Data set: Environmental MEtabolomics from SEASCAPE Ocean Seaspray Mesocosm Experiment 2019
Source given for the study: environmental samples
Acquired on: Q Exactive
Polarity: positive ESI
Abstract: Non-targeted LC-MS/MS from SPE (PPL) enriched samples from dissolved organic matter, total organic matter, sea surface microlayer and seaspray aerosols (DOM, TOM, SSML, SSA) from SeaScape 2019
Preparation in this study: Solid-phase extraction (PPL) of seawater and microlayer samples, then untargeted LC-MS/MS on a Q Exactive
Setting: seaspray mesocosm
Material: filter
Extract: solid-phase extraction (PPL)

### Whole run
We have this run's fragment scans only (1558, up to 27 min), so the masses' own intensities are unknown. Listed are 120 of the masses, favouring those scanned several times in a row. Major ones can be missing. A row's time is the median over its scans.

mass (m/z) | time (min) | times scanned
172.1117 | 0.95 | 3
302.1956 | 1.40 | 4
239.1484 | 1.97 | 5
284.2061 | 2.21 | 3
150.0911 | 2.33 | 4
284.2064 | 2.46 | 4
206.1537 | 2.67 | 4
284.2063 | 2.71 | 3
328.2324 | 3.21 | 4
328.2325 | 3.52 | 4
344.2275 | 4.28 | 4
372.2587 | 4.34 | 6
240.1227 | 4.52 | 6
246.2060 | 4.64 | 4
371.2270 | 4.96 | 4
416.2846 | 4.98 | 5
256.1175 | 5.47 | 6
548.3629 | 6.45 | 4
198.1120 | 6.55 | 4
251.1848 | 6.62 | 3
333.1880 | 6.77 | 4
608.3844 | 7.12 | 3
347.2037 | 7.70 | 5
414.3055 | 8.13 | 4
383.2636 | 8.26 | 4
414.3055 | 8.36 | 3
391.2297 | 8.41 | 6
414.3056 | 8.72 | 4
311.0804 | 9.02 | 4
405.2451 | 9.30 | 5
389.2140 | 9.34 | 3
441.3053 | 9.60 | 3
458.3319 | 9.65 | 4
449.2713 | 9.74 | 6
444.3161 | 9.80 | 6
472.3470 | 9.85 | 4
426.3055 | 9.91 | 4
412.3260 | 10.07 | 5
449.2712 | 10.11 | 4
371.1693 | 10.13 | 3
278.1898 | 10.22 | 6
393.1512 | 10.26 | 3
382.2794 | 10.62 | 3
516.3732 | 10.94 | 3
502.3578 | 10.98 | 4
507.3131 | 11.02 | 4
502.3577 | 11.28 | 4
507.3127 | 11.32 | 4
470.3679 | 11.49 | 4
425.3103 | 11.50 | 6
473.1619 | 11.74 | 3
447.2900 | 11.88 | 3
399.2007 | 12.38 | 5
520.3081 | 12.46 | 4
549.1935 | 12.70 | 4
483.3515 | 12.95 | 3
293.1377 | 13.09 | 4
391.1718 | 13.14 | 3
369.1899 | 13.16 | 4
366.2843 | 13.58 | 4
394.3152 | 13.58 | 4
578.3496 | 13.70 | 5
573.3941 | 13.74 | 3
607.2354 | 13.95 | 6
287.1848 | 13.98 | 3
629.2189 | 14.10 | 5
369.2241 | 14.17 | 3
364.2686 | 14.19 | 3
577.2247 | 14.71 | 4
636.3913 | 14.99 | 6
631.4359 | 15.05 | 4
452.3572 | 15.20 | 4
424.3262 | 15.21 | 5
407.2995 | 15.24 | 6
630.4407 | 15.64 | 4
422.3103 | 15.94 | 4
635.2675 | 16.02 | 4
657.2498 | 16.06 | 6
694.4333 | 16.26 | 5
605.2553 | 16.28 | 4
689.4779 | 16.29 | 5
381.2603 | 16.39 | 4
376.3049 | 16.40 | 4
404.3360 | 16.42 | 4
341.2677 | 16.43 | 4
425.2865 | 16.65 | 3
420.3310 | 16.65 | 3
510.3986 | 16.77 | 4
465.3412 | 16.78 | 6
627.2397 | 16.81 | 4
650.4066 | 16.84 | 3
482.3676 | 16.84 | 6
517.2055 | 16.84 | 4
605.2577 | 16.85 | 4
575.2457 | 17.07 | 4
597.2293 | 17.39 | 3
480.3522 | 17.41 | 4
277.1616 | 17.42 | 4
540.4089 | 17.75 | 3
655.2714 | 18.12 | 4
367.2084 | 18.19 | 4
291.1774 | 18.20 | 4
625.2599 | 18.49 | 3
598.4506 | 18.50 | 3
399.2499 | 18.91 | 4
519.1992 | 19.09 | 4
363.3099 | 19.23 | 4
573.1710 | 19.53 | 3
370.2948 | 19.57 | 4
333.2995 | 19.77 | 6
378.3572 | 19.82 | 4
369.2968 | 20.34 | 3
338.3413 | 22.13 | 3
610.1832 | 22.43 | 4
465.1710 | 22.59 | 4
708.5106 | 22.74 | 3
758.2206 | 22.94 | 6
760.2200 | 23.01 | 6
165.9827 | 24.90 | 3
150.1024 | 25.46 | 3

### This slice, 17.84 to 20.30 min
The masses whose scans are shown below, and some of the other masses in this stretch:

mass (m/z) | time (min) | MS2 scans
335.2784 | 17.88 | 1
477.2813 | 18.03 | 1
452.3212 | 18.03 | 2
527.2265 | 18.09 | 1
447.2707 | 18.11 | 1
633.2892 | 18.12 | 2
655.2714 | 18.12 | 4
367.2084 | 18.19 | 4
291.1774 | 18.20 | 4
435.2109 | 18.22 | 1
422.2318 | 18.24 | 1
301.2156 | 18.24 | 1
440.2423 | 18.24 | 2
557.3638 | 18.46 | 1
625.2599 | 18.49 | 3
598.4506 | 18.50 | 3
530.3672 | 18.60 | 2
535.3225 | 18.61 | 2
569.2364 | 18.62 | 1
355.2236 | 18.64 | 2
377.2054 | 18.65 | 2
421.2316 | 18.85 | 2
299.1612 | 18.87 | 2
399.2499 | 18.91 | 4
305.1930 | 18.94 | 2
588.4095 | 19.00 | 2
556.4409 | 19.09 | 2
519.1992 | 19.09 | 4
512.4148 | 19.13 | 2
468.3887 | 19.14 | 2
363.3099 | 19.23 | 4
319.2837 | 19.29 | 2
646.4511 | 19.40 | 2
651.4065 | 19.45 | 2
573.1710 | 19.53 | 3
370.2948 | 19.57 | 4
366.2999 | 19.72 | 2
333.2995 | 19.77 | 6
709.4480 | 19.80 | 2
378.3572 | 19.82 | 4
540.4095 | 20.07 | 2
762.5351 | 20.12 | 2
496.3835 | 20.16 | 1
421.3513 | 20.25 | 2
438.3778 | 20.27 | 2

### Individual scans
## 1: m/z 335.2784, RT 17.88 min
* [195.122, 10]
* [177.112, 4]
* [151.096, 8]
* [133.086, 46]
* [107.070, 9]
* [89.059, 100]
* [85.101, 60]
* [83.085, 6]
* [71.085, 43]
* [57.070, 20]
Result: Ion C18H39O5+, likely [M+H]+ of C18H38O5; structure open. (p = 0.98). Class: Organooxygen compounds.
Fragment ions: 57.070: C4H9+ | 71.085: C5H11+ | 83.085: C6H11+ | 85.101: C6H13+ | 107.070: C4H11O3+ | 151.096: C6H15O4+ | 195.122: C8H19O5+
Chance of each structure for C18H38O5 [M+H]+: 0.54 2-[2-[2-(2-decoxyethoxy)ethoxy]ethoxy]ethanol, CCCCCCCCCCOCCOCCOCCOCCO | 0.46 other

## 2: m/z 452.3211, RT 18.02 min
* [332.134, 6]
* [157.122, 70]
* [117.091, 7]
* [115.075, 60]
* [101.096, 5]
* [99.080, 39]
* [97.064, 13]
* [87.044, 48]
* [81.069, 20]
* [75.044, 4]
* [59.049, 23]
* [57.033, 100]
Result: Ion C22H46NO8+, likely [M+NH4]+ of C22H42O8; structure open. (p = 0.97).
Fragment ions: 57.033: C3H5O+ | 59.049: C3H7O+ | 81.069: C6H9+ | 87.044: C4H7O2+ | 97.064: C6H9O+ | 99.080: C6H11O+ | 101.096: C6H13O+ | 115.075: C6H11O2+ | 117.091: C6H13O2+ | 157.122: C9H17O2+

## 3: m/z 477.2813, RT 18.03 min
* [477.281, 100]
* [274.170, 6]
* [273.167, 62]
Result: No formula scored well. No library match.

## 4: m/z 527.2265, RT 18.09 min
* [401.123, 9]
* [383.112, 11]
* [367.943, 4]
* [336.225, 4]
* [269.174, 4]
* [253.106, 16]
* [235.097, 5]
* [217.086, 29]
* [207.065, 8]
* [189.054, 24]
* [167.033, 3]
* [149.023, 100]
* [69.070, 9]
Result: Tentative composition C29H35O9+. (p = 0.64).
Fragment ions: 69.070: C5H9+ | 149.023: C8H5O3+ | 189.054: C11H9O3+ | 207.065: C11H11O4+ | 217.086: C13H13O3+ | 235.097: C13H15O4+ | 253.106: C13H17O5+ | 383.112: C21H19O7+ | 401.123: C21H21O8+

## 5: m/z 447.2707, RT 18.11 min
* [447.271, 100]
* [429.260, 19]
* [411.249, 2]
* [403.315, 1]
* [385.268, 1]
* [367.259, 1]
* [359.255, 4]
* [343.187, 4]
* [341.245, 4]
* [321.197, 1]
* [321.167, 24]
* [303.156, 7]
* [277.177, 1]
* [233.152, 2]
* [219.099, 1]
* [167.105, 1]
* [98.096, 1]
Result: Ion C24H40NaO6+, likely [M+Na]+ of C24H40O6; structure open. (p = 0.98).
Fragment ions: 233.152: C15H21O2+ | 277.177: C15H26NaO3+ | 303.156: C16H24NaO4+ | 321.167: C16H26NaO5+ | 341.245: C21H34NaO2+ | 343.187: C19H28NaO4+ | 359.255: C21H36NaO3+ (loss of C3H4O3) | 429.260: C24H38NaO5+ (loss of H2O) | 447.271: C24H40NaO6+ (precursor)

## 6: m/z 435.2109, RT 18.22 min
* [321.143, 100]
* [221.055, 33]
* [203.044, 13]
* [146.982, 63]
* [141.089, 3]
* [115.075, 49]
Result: Ion C18H37NaO8P+, likely [M+Na]+ of C18H37O8P; structure open. (p = 0.98). Class: Organic phosphoric acids and derivatives.
Fragment ions: 115.075: C6H11O2+ | 146.982: C2H5NaO4P+ | 203.044: C6H13NaO4P+ | 221.055: C6H15NaO5P+ | 321.143: C12H27NaO6P+
Chance of each structure for C18H37O8P [M+Na]+: 0.11 bis(2-butoxyethyl) 2-(4-oxobutoxy)ethyl phosphate, CCCCOCCOP(=O)(OCCOCCCC)OCCOCCCC=O | 0.08 CCCCOCCOP(=O)(OCCOCCCC)OCCOC(=O)CCC (in silico) | 0.03 CCCCOCCOP(=O)(OCCOCCCC)OCCOC(=O)C(C)C (in silico) | 0.78 other

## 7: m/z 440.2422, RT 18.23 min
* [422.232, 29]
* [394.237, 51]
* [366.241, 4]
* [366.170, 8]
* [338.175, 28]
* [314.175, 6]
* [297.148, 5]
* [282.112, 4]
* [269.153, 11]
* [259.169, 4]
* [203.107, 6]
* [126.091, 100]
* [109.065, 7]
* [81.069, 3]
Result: Composition C26H34NO5+; not identified further. (p = 0.99).
Fragment ions: 109.065: C7H9O+ | 126.091: C7H12NO+ | 203.107: C13H15O2+ | 269.153: C18H21O2+ | 282.112: C17H16NO3+ | 297.148: C19H21O3+ | 314.175: C19H24NO3+ | 338.175: C21H24NO3+ | 366.170: C22H24NO4+ (loss of C4H10O) | 366.241: C24H32NO2+ (loss of C2H2O3) | 394.237: C25H32NO3+ (loss of CH2O2) | 422.232: C26H32NO4+ (loss of H2O)

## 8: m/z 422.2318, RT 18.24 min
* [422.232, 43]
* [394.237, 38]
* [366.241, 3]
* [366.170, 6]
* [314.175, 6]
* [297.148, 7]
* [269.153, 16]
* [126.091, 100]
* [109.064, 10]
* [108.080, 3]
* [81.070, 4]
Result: Tentative composition C26H32NO4+. (p = 0.83).
Fragment ions: 109.064: C7H9O+ | 126.091: C7H12NO+ | 269.153: C18H21O2+ | 297.148: C19H21O3+ | 314.175: C19H24NO3+ | 394.237: C25H32NO3+ (loss of CO) | 422.232: C26H32NO4+ (precursor)

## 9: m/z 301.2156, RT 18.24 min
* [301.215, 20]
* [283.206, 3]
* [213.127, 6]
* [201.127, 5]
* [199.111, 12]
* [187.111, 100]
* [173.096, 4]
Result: Composition C20H29O2+; not identified further. (p = 1.00). Class: Prenol lipids.
Fragment ions: 187.111: C13H15O+ | 199.111: C14H15O+ | 201.127: C14H17O+ | 213.127: C15H17O+ (loss of C5H12O) | 301.215: C20H29O2+ (precursor)

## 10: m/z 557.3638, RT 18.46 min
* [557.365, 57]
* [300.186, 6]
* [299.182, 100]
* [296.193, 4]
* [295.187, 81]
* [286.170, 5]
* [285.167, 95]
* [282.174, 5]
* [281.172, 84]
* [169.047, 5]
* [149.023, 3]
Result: Ion C28H54NaO9+, likely [M+Na]+ of C28H54O9; structure open. (p = 0.92).
Fragment ions: 169.047: C6H10NaO4+ | 281.172: C14H26NaO4+ | 285.167: C13H26NaO5+ | 295.187: C15H28NaO4+ | 299.182: C14H28NaO5+ | 557.365: C28H54NaO9+ (precursor)

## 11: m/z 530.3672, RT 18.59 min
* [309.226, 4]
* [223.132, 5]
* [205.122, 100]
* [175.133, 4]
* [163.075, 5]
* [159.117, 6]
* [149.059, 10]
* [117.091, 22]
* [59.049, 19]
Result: Ranked ion formulas (unconfirmed): C28H52NO8+, score 0.74. Under C28H52NO8+: assigned product ions: 223.132 C13H19O3+, 205.122 C13H17O2+, 175.133 C9H19O3+, 163.075 C10H11O2+, 159.117 C12H15+, 149.059 C9H9O2+, 117.091 C6H13O2+, 59.049 C3H7O+. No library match.

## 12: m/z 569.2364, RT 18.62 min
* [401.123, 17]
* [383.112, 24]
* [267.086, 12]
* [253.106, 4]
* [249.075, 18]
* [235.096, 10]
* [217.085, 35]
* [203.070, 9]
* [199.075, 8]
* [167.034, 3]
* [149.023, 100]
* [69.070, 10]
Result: Tentative composition C31H37O10+. (p = 0.64).
Fragment ions: 69.070: C5H9+ | 149.023: C8H5O3+ | 199.075: C13H11O2+ | 203.070: C12H11O3+ | 217.085: C13H13O3+ | 235.096: C13H15O4+ | 249.075: C13H13O5+ | 253.106: C13H17O5+ | 267.086: C13H15O6+ | 383.112: C21H19O7+ | 401.123: C21H21O8+

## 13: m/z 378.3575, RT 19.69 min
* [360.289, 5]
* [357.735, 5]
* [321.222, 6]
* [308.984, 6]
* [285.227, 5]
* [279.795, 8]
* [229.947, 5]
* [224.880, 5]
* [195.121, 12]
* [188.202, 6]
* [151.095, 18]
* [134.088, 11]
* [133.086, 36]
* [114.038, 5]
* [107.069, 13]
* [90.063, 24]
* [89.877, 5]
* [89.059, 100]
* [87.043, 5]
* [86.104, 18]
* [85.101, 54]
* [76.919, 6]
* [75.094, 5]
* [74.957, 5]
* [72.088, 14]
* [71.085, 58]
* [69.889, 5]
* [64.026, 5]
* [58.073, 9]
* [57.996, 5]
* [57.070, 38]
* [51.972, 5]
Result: Ion C21H48NO4+, likely [M+NH4]+ of C21H44O4; structure open. (p = 0.90). Class: Organooxygen compounds.
Fragment ions: 57.070: C4H9+ | 71.085: C5H11+ | 85.101: C6H13+ | 87.043: C4H7O2+ | 107.069: C4H11O3+ | 151.095: C6H15O4+
Chance of each structure for C21H44O4 [M+NH4]+: 0.51 2-[2-(2-pentadecoxyethoxy)ethoxy]ethanol, CCCCCCCCCCCCCCCOCCOCCOCCO | 0.49 other

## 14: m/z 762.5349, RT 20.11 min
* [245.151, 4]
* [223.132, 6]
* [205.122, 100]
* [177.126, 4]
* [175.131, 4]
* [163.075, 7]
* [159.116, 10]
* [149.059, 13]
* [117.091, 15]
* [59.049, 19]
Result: Tentative composition C40H76NO12+. This ion alone may not settle the call. (p = 0.79).
Fragment ions: 59.049: C3H7O+ | 117.091: C6H13O2+ | 149.059: C9H9O2+ | 159.116: C12H15+ | 163.075: C10H11O2+ | 205.122: C13H17O2+ | 223.132: C13H19O3+

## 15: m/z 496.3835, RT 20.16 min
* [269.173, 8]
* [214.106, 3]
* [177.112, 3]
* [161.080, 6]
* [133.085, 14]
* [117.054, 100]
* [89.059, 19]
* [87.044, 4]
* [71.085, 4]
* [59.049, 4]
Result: Ion C25H54NO8+, likely [M+NH4]+ of C25H50O8; structure open. (p = 0.95). Class: Carboxylic acids and derivatives.
Fragment ions: 59.049: C3H7O+ | 89.059: C4H9O2+ | 117.054: C5H9O3+ | 133.085: C6H13O3+ | 161.080: C7H13O4+ | 269.173: C15H25O4+
Chance of each structure for C25H50O8 [M+NH4]+: 0.55 CCCCCCCCCCCCOCCOCCOCCOCCOCCOCC(=O)OC | 0.45 other

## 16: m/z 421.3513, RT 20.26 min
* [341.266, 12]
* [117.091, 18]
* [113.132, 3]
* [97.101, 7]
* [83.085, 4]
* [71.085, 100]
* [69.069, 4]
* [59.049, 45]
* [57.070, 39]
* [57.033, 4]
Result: Ion C23H49O6+, likely [M+H]+ of C23H48O6; structure open. (p = 0.97). Class: Organooxygen compounds.
Fragment ions: 57.070: C4H9+ | 59.049: C3H7O+ | 69.069: C5H9+ | 71.085: C5H11+ | 97.101: C7H13+ | 117.091: C6H13O2+
Chance of each structure for C23H48O6 [M+H]+: 0.08 CCCCCCCCOCC(C)OCC(C)OCC(C)OCC(C)OCC(C)O (in silico) | 0.06 CCCCCCCCOC(C)COC(C)COC(C)COC(C)COC(C)CO | 0.06 CCCCC(CC)COCC(C)OCC(C)OCC(C)OCC(C)OCC(C)O (in silico) | 0.03 CCCCC(CC)COC(C)COC(C)COC(C)COC(C)COC(C)CO | 0.77 other

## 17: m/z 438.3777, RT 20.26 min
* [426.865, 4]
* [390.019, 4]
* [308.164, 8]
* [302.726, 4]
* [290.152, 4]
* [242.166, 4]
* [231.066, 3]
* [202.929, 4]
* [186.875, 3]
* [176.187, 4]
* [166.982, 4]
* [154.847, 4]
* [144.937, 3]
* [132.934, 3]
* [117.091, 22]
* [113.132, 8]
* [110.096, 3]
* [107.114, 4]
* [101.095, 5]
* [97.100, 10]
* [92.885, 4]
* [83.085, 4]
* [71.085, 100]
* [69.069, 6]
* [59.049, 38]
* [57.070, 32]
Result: Elutes with scan 16, and together they fit one molecule, C23H48O6, as [M+H]+ there and [M+NH4]+ here. The ion is then C23H52NO6+.
Fragment ions: 57.070: C4H9+ | 59.049: C3H7O+ | 69.069: C5H9+ | 71.085: C5H11+ | 97.100: C7H13+ | 101.095: C6H13O+ | 113.132: C8H17+ | 117.091: C6H13O2+

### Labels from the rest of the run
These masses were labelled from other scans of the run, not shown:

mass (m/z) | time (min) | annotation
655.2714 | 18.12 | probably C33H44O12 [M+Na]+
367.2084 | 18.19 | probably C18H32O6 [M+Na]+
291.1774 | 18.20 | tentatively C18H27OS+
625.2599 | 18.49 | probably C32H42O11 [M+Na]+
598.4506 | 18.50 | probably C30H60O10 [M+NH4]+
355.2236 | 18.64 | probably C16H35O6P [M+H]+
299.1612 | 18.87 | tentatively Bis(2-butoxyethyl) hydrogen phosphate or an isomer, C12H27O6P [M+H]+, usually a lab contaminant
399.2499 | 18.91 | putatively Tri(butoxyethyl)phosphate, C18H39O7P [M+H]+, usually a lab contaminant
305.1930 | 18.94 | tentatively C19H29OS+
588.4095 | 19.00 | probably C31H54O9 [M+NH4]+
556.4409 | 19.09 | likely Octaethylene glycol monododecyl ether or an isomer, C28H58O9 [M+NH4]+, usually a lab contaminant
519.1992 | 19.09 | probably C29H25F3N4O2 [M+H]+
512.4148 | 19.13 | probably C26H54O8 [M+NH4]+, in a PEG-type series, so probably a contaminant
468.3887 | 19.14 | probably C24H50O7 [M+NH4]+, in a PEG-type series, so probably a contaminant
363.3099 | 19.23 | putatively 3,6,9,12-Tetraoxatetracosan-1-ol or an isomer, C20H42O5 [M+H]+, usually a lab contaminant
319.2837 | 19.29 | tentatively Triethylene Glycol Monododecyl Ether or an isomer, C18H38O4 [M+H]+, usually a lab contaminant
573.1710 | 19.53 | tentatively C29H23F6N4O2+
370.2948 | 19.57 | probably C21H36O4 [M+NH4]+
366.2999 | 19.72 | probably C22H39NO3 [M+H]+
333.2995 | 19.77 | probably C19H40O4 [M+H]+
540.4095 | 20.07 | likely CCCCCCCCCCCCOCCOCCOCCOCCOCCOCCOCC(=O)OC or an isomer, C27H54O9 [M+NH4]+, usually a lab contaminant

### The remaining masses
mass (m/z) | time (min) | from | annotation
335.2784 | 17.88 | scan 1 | probably C18H38O5 [M+H]+
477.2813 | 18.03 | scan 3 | unknown
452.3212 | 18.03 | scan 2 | probably C22H42O8 [M+NH4]+
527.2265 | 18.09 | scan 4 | tentatively C29H35O9+
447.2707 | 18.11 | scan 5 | probably C24H40O6 [M+Na]+
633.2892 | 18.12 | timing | probably [M+H]+ of the molecule that gives 655.2714 (C33H44O12)
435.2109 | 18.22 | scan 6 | probably C18H37O8P [M+Na]+
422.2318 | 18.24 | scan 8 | tentatively C26H32NO4+
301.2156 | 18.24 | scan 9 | C20H29O2+
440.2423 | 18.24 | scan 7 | C26H34NO5+
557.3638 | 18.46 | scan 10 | probably C28H54O9 [M+Na]+
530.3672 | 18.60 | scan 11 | unknown
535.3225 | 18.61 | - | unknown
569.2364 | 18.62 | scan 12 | tentatively C31H37O10+
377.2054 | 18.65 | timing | probably [M+Na]+ of the molecule that gives 355.2236 (C16H35O6P)
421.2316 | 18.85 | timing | probably [M+Na]+ of the molecule that gives 399.2499 (putatively Tri(butoxyethyl)phosphate), usually a lab contaminant
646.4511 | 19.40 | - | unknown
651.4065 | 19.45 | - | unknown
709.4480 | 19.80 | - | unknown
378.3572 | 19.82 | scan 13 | probably C21H44O4 [M+NH4]+
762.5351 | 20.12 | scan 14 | tentatively C40H76NO12+
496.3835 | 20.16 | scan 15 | probably C25H50O8 [M+NH4]+
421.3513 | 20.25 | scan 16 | probably C23H48O6 [M+H]+
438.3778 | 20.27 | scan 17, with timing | probably [M+NH4]+ of the molecule that gives 421.3513 (C23H48O6)

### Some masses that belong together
- At 18.12 min, 2 masses probably come from one molecule, C33H44O12: 655.2714 [M+Na]+ and 633.2892 [M+H]+.
- At 18.64 min, 2 masses probably come from one molecule, C16H35O6P: 355.2236 [M+H]+ and 377.2054 [M+Na]+.
- At 18.91 min, 2 masses probably come from one molecule, putatively Tri(butoxyethyl)phosphate (C18H39O7P), usually a lab contaminant: 399.2499 [M+H]+ and 421.2316 [M+Na]+.
- At 20.25 min, 2 masses probably come from one molecule, C23H48O6: 421.3513 [M+H]+ and 438.3778 [M+NH4]+.